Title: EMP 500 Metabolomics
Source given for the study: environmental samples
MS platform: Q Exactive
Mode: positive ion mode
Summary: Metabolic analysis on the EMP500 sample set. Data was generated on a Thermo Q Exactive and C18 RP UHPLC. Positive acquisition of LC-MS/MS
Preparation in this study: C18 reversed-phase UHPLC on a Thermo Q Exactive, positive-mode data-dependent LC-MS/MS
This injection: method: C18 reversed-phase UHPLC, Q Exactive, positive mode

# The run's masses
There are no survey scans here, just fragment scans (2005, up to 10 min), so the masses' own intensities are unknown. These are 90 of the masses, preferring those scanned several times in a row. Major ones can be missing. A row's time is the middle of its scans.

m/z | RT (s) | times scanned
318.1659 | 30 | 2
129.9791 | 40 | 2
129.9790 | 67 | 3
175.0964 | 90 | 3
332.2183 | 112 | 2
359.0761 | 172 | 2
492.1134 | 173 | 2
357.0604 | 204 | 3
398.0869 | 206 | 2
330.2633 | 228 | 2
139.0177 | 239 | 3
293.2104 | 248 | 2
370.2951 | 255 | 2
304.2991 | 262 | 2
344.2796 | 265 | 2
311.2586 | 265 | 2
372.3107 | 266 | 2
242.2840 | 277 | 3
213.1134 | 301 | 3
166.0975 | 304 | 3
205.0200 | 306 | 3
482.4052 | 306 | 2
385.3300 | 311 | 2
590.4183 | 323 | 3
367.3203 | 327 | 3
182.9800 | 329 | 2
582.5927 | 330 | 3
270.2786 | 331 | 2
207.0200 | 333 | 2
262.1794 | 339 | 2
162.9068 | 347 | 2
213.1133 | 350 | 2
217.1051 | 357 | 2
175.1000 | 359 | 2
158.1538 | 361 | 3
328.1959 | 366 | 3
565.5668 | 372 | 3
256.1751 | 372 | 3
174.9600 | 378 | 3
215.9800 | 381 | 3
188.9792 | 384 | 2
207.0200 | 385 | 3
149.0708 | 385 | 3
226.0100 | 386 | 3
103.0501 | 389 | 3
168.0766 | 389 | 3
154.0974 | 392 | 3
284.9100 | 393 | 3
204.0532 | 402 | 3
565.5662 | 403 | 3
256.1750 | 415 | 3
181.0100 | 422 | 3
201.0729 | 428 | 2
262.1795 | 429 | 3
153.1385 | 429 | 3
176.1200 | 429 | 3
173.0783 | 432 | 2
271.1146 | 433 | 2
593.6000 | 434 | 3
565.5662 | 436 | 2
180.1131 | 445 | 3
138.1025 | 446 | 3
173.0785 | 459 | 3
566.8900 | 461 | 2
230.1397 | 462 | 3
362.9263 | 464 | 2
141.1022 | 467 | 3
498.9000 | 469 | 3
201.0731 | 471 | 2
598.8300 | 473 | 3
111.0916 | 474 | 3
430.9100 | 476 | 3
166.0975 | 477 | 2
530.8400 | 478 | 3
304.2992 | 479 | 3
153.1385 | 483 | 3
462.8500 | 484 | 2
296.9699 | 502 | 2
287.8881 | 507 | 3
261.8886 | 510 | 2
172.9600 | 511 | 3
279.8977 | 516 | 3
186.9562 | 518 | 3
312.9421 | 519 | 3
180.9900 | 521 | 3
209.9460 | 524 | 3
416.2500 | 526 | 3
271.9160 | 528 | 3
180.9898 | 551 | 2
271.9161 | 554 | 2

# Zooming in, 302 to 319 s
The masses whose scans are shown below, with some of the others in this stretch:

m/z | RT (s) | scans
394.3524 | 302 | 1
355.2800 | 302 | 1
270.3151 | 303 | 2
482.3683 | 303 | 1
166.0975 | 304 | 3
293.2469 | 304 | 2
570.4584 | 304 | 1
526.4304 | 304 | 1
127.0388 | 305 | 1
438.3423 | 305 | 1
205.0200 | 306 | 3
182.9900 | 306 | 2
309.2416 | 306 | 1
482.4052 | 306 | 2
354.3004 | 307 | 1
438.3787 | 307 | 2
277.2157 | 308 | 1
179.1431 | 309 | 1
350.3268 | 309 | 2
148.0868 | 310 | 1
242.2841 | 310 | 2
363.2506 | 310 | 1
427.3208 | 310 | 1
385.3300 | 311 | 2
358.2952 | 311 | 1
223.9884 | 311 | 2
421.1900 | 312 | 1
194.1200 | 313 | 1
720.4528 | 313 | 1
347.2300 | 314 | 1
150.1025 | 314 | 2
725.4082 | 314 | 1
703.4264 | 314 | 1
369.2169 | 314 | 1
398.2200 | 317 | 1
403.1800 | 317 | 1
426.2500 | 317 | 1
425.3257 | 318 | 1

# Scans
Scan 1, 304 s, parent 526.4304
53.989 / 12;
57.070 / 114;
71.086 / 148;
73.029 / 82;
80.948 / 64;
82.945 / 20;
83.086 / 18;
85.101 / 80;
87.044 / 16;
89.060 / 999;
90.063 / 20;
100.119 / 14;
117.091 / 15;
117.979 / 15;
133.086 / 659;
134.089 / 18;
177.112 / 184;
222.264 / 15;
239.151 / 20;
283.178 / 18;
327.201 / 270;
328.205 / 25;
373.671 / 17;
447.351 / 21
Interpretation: C27H60NO8+; most likely C27H56O8 as [M+NH4]+. No structure assigned. Confidence 0.96. Likely class: Organooxygen compounds.
Ranked candidates for C27H56O8 [M+NH4]+:
CCCCCCCCCCCCCOCCOCCOCCOCCOCCOCCOCCO 19%
CCCCCCCCCCCC(C)OCCOCCOCCOCCOCCOCCOCCO (in silico) 10%
none of these 71%
Annotated peaks:
m/z 57.070 C4H9+
m/z 71.086 C5H11+
m/z 73.029 C3H5O2+
m/z 85.101 C6H13+
m/z 327.201 C14H31O8+

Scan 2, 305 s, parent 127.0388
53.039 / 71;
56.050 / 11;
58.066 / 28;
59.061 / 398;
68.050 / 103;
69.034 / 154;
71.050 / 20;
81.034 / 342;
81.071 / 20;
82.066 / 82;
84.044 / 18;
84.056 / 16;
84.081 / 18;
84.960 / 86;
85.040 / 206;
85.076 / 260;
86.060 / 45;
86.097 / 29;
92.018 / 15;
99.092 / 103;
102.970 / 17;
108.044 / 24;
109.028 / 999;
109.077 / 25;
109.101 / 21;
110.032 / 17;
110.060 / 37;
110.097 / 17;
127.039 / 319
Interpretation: The ion is C6H7O3+. Confidence 1.00.
Annotated peaks:
m/z 53.039 C4H5+ (C2H2O3 lost)
m/z 69.034 C4H5O+ (C2H2O2 lost)
m/z 81.034 C5H5O+ (CH2O2 lost)
m/z 109.028 C6H5O2+ (H2O lost)
m/z 127.039 precursor

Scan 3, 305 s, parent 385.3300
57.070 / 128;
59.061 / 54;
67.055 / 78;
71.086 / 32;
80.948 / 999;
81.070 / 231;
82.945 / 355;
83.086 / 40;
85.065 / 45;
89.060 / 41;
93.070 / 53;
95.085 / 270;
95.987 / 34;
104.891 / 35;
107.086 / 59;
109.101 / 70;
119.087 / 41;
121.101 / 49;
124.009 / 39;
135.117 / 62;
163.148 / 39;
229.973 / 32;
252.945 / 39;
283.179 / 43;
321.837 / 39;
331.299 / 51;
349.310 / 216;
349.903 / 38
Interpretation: Best ion formula, uncertain: C23H45O4+. Some main peaks are unassigned, so the spectrum may be mixed.

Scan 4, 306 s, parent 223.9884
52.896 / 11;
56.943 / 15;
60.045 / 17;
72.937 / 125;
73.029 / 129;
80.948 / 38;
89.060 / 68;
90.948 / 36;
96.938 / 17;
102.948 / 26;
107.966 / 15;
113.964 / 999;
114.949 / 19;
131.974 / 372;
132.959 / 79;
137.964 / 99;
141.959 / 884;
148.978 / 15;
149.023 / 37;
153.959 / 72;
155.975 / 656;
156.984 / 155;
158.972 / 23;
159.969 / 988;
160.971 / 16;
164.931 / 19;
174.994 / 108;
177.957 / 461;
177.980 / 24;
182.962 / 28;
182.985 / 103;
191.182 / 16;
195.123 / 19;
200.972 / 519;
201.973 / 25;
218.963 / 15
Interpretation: Reads as inorganic or metal-containing ion. Confidence 0.80.

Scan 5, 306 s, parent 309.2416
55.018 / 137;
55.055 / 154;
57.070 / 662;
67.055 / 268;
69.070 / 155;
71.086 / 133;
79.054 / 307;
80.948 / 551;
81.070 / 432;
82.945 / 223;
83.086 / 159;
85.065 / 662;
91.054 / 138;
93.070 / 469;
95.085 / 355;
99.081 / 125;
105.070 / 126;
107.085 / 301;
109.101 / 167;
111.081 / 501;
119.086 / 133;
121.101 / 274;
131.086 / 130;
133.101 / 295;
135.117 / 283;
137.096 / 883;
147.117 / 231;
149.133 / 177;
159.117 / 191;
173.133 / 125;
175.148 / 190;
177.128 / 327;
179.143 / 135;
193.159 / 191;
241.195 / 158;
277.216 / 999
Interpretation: The ion is C19H33O3+. Confidence 0.99.
Annotated peaks:
m/z 55.018 C3H3O+
m/z 55.055 C4H7+
m/z 57.070 C4H9+
m/z 67.055 C5H7+
m/z 69.070 C5H9+
m/z 71.086 C5H11+
m/z 79.054 C6H7+
m/z 81.070 C6H9+
m/z 83.086 C6H11+
m/z 85.065 C5H9O+
m/z 91.054 C7H7+
m/z 93.070 C7H9+
m/z 95.085 C7H11+
m/z 99.081 C6H11O+
m/z 105.070 C8H9+
m/z 107.085 C8H11+
m/z 109.101 C8H13+
m/z 111.081 C7H11O+
m/z 119.086 C9H11+
m/z 121.101 C9H13+
m/z 131.086 C10H11+
m/z 133.101 C10H13+
m/z 135.117 C10H15+
m/z 137.096 C9H13O+
m/z 147.117 C11H15+
m/z 149.133 C11H17+
m/z 159.117 C12H15+
m/z 175.148 C13H19+
m/z 177.128 C12H17O+
m/z 179.143 C12H19O+
m/z 193.159 C13H21O+
m/z 241.195 C18H25+
m/z 277.216 C18H29O2+ (CH4O lost)

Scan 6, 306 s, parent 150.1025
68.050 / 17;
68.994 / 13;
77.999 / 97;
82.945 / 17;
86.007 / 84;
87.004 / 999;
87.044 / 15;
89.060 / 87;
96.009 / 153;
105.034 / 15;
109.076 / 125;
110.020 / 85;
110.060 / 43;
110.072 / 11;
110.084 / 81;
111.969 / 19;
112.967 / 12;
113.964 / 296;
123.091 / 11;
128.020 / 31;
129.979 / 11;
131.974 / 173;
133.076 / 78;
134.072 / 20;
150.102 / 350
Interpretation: The ion is C8H12N3+. A better scan would help confirm this. Some main peaks are unassigned, so the spectrum may be mixed.

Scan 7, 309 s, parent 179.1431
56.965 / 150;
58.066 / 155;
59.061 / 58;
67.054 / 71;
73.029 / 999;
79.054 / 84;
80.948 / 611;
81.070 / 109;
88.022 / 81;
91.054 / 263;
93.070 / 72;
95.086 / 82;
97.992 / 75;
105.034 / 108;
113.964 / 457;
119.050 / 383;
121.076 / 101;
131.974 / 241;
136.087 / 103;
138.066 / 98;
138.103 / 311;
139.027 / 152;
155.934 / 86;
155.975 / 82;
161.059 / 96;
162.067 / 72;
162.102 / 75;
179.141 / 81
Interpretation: The ion is C12H19O+. A better scan would help confirm this. Some main peaks are unassigned, so the spectrum may be mixed.

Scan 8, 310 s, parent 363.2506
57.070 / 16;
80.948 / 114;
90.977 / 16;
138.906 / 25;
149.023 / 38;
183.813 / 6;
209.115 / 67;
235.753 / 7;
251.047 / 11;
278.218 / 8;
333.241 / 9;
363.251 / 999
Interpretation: Best ion formula, uncertain: C20H36NaO4+.

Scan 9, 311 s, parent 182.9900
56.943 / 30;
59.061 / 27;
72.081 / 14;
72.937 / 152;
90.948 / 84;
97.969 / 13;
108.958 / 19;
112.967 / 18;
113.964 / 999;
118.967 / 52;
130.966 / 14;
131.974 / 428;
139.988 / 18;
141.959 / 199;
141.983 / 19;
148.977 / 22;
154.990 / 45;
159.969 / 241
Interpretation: Reads as inorganic or metal-containing ion. Confidence 0.80.

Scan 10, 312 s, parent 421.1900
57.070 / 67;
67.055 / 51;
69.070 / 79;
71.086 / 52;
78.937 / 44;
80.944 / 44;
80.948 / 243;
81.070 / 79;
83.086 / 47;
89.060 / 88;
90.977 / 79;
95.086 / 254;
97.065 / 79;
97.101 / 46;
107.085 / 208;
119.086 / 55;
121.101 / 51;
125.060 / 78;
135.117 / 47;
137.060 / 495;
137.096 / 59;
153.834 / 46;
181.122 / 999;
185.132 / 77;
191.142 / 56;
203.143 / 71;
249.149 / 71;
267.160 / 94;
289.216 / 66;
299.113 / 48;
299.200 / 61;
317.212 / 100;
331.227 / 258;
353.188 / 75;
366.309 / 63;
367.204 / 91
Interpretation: By mass alone: 137.096 C9H13O+, 125.060 C7H9O2+, 121.101 C9H13+, 119.086 C9H11+, 107.085 C8H11+, 97.065 C6H9O+, 95.086 C7H11+, 89.060 C4H9O2+, 81.070 C6H9+, 71.086 C5H11+, 69.070 C5H9+, 67.055 C5H7+, 57.070 C4H9+. No confident formula. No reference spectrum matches.

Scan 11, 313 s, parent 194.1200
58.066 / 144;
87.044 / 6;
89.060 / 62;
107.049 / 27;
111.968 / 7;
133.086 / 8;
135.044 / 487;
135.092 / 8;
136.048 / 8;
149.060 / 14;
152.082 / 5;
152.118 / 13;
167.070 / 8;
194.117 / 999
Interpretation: C11H16NO2+; most likely C11H15NO2 as [M+H]+. No structure assigned. Confidence 0.83.
Ranked candidates for C11H15NO2 [M+H]+:
Butyl 4-aminobenzoate, CCCCOC(=O)c1ccc(N)cc1 20%
pentyl pyridine-4-carboxylate, CCCCCOC(=O)c1ccncc1 4%
none of these 76%
Annotated peaks:
m/z 58.066 C3H8N+
m/z 107.049 C7H7O+ (C4H9NO lost)
m/z 135.044 C8H7O2+ (C3H9N lost)
m/z 194.117 precursor

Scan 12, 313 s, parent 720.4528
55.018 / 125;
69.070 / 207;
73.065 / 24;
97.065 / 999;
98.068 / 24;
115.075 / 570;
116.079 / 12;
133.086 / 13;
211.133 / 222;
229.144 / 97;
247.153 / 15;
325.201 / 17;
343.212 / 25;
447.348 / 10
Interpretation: C36H66NO13+; most likely C36H62O13 as [M+NH4]+. No structure assigned. Confidence 0.90.
Annotated peaks:
m/z 55.018 C3H3O+
m/z 69.070 C5H9+
m/z 97.065 C6H9O+
m/z 115.075 C6H11O2+
m/z 211.133 C12H19O3+
m/z 229.144 C12H21O4+

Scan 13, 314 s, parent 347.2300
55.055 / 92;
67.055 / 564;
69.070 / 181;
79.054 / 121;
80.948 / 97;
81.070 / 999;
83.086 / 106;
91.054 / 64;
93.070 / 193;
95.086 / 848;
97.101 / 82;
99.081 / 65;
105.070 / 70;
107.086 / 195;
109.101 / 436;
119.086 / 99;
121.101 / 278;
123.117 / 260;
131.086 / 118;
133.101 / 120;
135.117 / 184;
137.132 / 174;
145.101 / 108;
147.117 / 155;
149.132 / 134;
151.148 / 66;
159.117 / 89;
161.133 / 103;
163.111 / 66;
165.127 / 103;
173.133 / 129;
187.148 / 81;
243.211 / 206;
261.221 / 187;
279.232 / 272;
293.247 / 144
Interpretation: By mass alone: 165.127 C11H17O+, 161.133 C12H17+, 151.148 C11H19+, 149.132 C11H17+, 147.117 C11H15+, 145.101 C11H13+, 137.132 C10H17+, 135.117 C10H15+, 133.101 C10H13+, 131.086 C10H11+, 123.117 C9H15+, 121.101 C9H13+, 119.086 C9H11+, 109.101 C8H13+, 107.086 C8H11+, 105.070 C8H9+, 99.081 C6H11O+, 97.101 C7H13+, 95.086 C7H11+, 93.070 C7H9+, 91.054 C7H7+, 83.086 C6H11+, 81.070 C6H9+, 79.054 C6H7+, 69.070 C5H9+, 67.055 C5H7+, 55.055 C4H7+. No confident formula. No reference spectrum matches.

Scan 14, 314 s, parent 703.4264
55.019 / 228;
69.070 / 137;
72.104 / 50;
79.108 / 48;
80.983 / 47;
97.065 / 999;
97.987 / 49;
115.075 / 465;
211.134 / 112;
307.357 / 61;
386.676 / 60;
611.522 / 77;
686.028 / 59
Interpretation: Appears at about the same time as scan 12, and the two masses fit one molecule, C36H62O13, as [M+NH4]+ there and [M+H]+ here. So this ion is probably C36H63O13+.
Annotated peaks:
m/z 55.019 C3H3O+
m/z 69.070 C5H9+
m/z 97.065 C6H9O+
m/z 115.075 C6H11O2+

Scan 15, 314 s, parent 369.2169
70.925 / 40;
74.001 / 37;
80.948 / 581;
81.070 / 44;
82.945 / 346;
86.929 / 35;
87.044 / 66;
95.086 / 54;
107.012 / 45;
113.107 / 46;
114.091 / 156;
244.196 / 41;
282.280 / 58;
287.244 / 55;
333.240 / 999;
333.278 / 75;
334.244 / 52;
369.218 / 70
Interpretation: The ion is C19H35ClNaO3+. A better scan would help confirm this. Some main peaks are unassigned, so the spectrum may be mixed.

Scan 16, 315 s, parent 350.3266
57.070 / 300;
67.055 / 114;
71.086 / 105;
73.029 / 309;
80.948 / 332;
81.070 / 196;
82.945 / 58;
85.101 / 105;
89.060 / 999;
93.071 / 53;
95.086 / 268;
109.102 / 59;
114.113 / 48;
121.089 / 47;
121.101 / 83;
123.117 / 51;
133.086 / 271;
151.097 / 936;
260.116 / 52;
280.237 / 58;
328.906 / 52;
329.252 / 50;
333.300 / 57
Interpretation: C19H44NO4+; most likely C19H40O4 as [M+NH4]+. No structure assigned. Confidence 0.85. Likely class: Organooxygen compounds. A better scan would help confirm this.
Ranked candidates for C19H40O4 [M+NH4]+:
2-[2-(2-tridecoxyethoxy)ethoxy]ethanol, CCCCCCCCCCCCCOCCOCCOCCO 40%
2-[2-(2-tridecan-2-yloxyethoxy)ethoxy]ethanol, CCCCCCCCCCCC(C)OCCOCCOCCO 5%
2-[2-[2-(11-methyldodecoxy)ethoxy]ethoxy]ethanol, CC(C)CCCCCCCCCCOCCOCCOCCO 3%
none of these 52%
Annotated peaks:
m/z 57.070 C4H9+
m/z 67.055 C5H7+
m/z 71.086 C5H11+
m/z 73.029 C3H5O2+
m/z 81.070 C6H9+
m/z 85.101 C6H13+
m/z 93.071 C7H9+
m/z 95.086 C7H11+
m/z 109.102 C8H13+
m/z 121.101 C9H13+
m/z 123.117 C9H15+
m/z 151.097 C6H15O4+
m/z 333.300 C19H41O4+ (NH3 lost)

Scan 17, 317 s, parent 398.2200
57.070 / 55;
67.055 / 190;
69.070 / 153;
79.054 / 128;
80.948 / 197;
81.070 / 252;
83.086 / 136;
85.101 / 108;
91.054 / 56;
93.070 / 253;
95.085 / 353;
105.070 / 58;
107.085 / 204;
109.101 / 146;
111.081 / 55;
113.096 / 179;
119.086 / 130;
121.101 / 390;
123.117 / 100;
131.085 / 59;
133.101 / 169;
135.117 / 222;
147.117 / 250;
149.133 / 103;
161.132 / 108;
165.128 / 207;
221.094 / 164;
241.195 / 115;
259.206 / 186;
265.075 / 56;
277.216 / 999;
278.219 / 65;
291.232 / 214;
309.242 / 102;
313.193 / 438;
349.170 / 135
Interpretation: By mass alone: 165.128 C11H17O+, 161.132 C12H17+, 149.133 C11H17+, 147.117 C11H15+, 135.117 C10H15+, 133.101 C10H13+, 131.085 C10H11+, 123.117 C9H15+, 121.101 C9H13+, 119.086 C9H11+, 113.096 C7H13O+, 111.081 C7H11O+, 109.101 C8H13+, 107.085 C8H11+, 105.070 C8H9+, 95.085 C7H11+, 93.070 C7H9+, 91.054 C7H7+, 85.101 C6H13+, 83.086 C6H11+, 81.070 C6H9+, 79.054 C6H7+, 69.070 C5H9+, 67.055 C5H7+, 57.070 C4H9+. No confident formula. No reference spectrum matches.

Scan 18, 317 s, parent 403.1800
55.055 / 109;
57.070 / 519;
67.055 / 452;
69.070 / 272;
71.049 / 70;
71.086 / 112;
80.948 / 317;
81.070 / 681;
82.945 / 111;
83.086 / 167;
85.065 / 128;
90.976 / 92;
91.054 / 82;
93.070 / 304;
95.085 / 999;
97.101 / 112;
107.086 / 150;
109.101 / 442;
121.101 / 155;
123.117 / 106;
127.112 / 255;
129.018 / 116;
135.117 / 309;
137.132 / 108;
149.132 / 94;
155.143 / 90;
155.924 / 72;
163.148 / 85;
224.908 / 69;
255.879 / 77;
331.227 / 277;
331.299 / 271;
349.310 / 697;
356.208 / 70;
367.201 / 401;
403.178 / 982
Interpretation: By mass alone: 163.148 C12H19+, 155.143 C10H19O+, 149.132 C11H17+, 137.132 C10H17+, 135.117 C10H15+, 127.112 C8H15O+, 123.117 C9H15+, 121.101 C9H13+, 109.101 C8H13+, 107.086 C8H11+, 97.101 C7H13+, 95.085 C7H11+, 93.070 C7H9+, 91.054 C7H7+, 85.065 C5H9O+, 83.086 C6H11+, 81.070 C6H9+, 71.086 C5H11+, 71.049 C4H7O+, 69.070 C5H9+, 67.055 C5H7+, 57.070 C4H9+, 55.055 C4H7+. No confident formula. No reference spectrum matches.

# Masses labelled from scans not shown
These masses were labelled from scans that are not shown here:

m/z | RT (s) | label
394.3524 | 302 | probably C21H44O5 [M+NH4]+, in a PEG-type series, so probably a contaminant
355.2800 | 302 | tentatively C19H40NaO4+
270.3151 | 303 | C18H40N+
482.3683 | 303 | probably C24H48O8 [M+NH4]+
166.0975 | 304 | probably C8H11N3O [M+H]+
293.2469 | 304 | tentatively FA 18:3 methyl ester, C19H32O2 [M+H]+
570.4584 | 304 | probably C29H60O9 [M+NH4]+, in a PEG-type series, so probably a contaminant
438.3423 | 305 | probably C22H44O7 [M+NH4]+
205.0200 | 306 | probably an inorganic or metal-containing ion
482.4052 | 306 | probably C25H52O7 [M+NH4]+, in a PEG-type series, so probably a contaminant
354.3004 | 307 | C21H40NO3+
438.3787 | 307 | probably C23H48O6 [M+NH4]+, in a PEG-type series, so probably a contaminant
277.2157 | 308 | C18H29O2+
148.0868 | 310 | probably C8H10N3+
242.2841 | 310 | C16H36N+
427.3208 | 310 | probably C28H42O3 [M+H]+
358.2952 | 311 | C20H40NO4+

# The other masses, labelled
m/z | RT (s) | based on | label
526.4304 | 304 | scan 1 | probably C27H56O8 [M+NH4]+, in a PEG-type series, so probably a contaminant
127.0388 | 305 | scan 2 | C6H7O3+
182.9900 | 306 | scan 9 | probably an inorganic or metal-containing ion
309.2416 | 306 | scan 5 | C19H33O3+
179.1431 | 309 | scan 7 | probably C12H19O+ (the spectrum may be mixed)
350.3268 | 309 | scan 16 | probably C19H40O4 [M+NH4]+, in a PEG-type series, so probably a contaminant
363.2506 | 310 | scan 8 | tentatively C20H36NaO4+
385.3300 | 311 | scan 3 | tentatively C23H45O4+ (the spectrum may be mixed)
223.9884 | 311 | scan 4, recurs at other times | probably an inorganic or metal-containing ion (perhaps background, or a peak's tail)
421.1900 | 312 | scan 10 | unlabelled
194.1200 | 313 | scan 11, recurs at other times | probably C11H15NO2 [M+H]+ (perhaps background, or a peak's tail)
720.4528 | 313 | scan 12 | probably C36H62O13 [M+NH4]+
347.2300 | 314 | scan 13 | unlabelled
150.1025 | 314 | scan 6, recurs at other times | probably C8H12N3+ (the spectrum may be mixed) (perhaps background, or a peak's tail)
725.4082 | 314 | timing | probably [M+Na]+ of the molecule that gives 720.4528 (C36H62O13)
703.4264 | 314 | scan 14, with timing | probably [M+H]+ of the molecule that gives 720.4528 (C36H62O13)
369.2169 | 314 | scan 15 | probably C19H35ClNaO3+ (the spectrum may be mixed)
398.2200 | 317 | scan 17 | unlabelled
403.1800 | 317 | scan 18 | unlabelled
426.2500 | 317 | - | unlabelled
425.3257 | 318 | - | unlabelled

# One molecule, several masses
- At 313 s, 3 masses probably come from one molecule, C36H62O13: 720.4528 [M+NH4]+, 703.4264 [M+H]+ and 725.4082 [M+Na]+.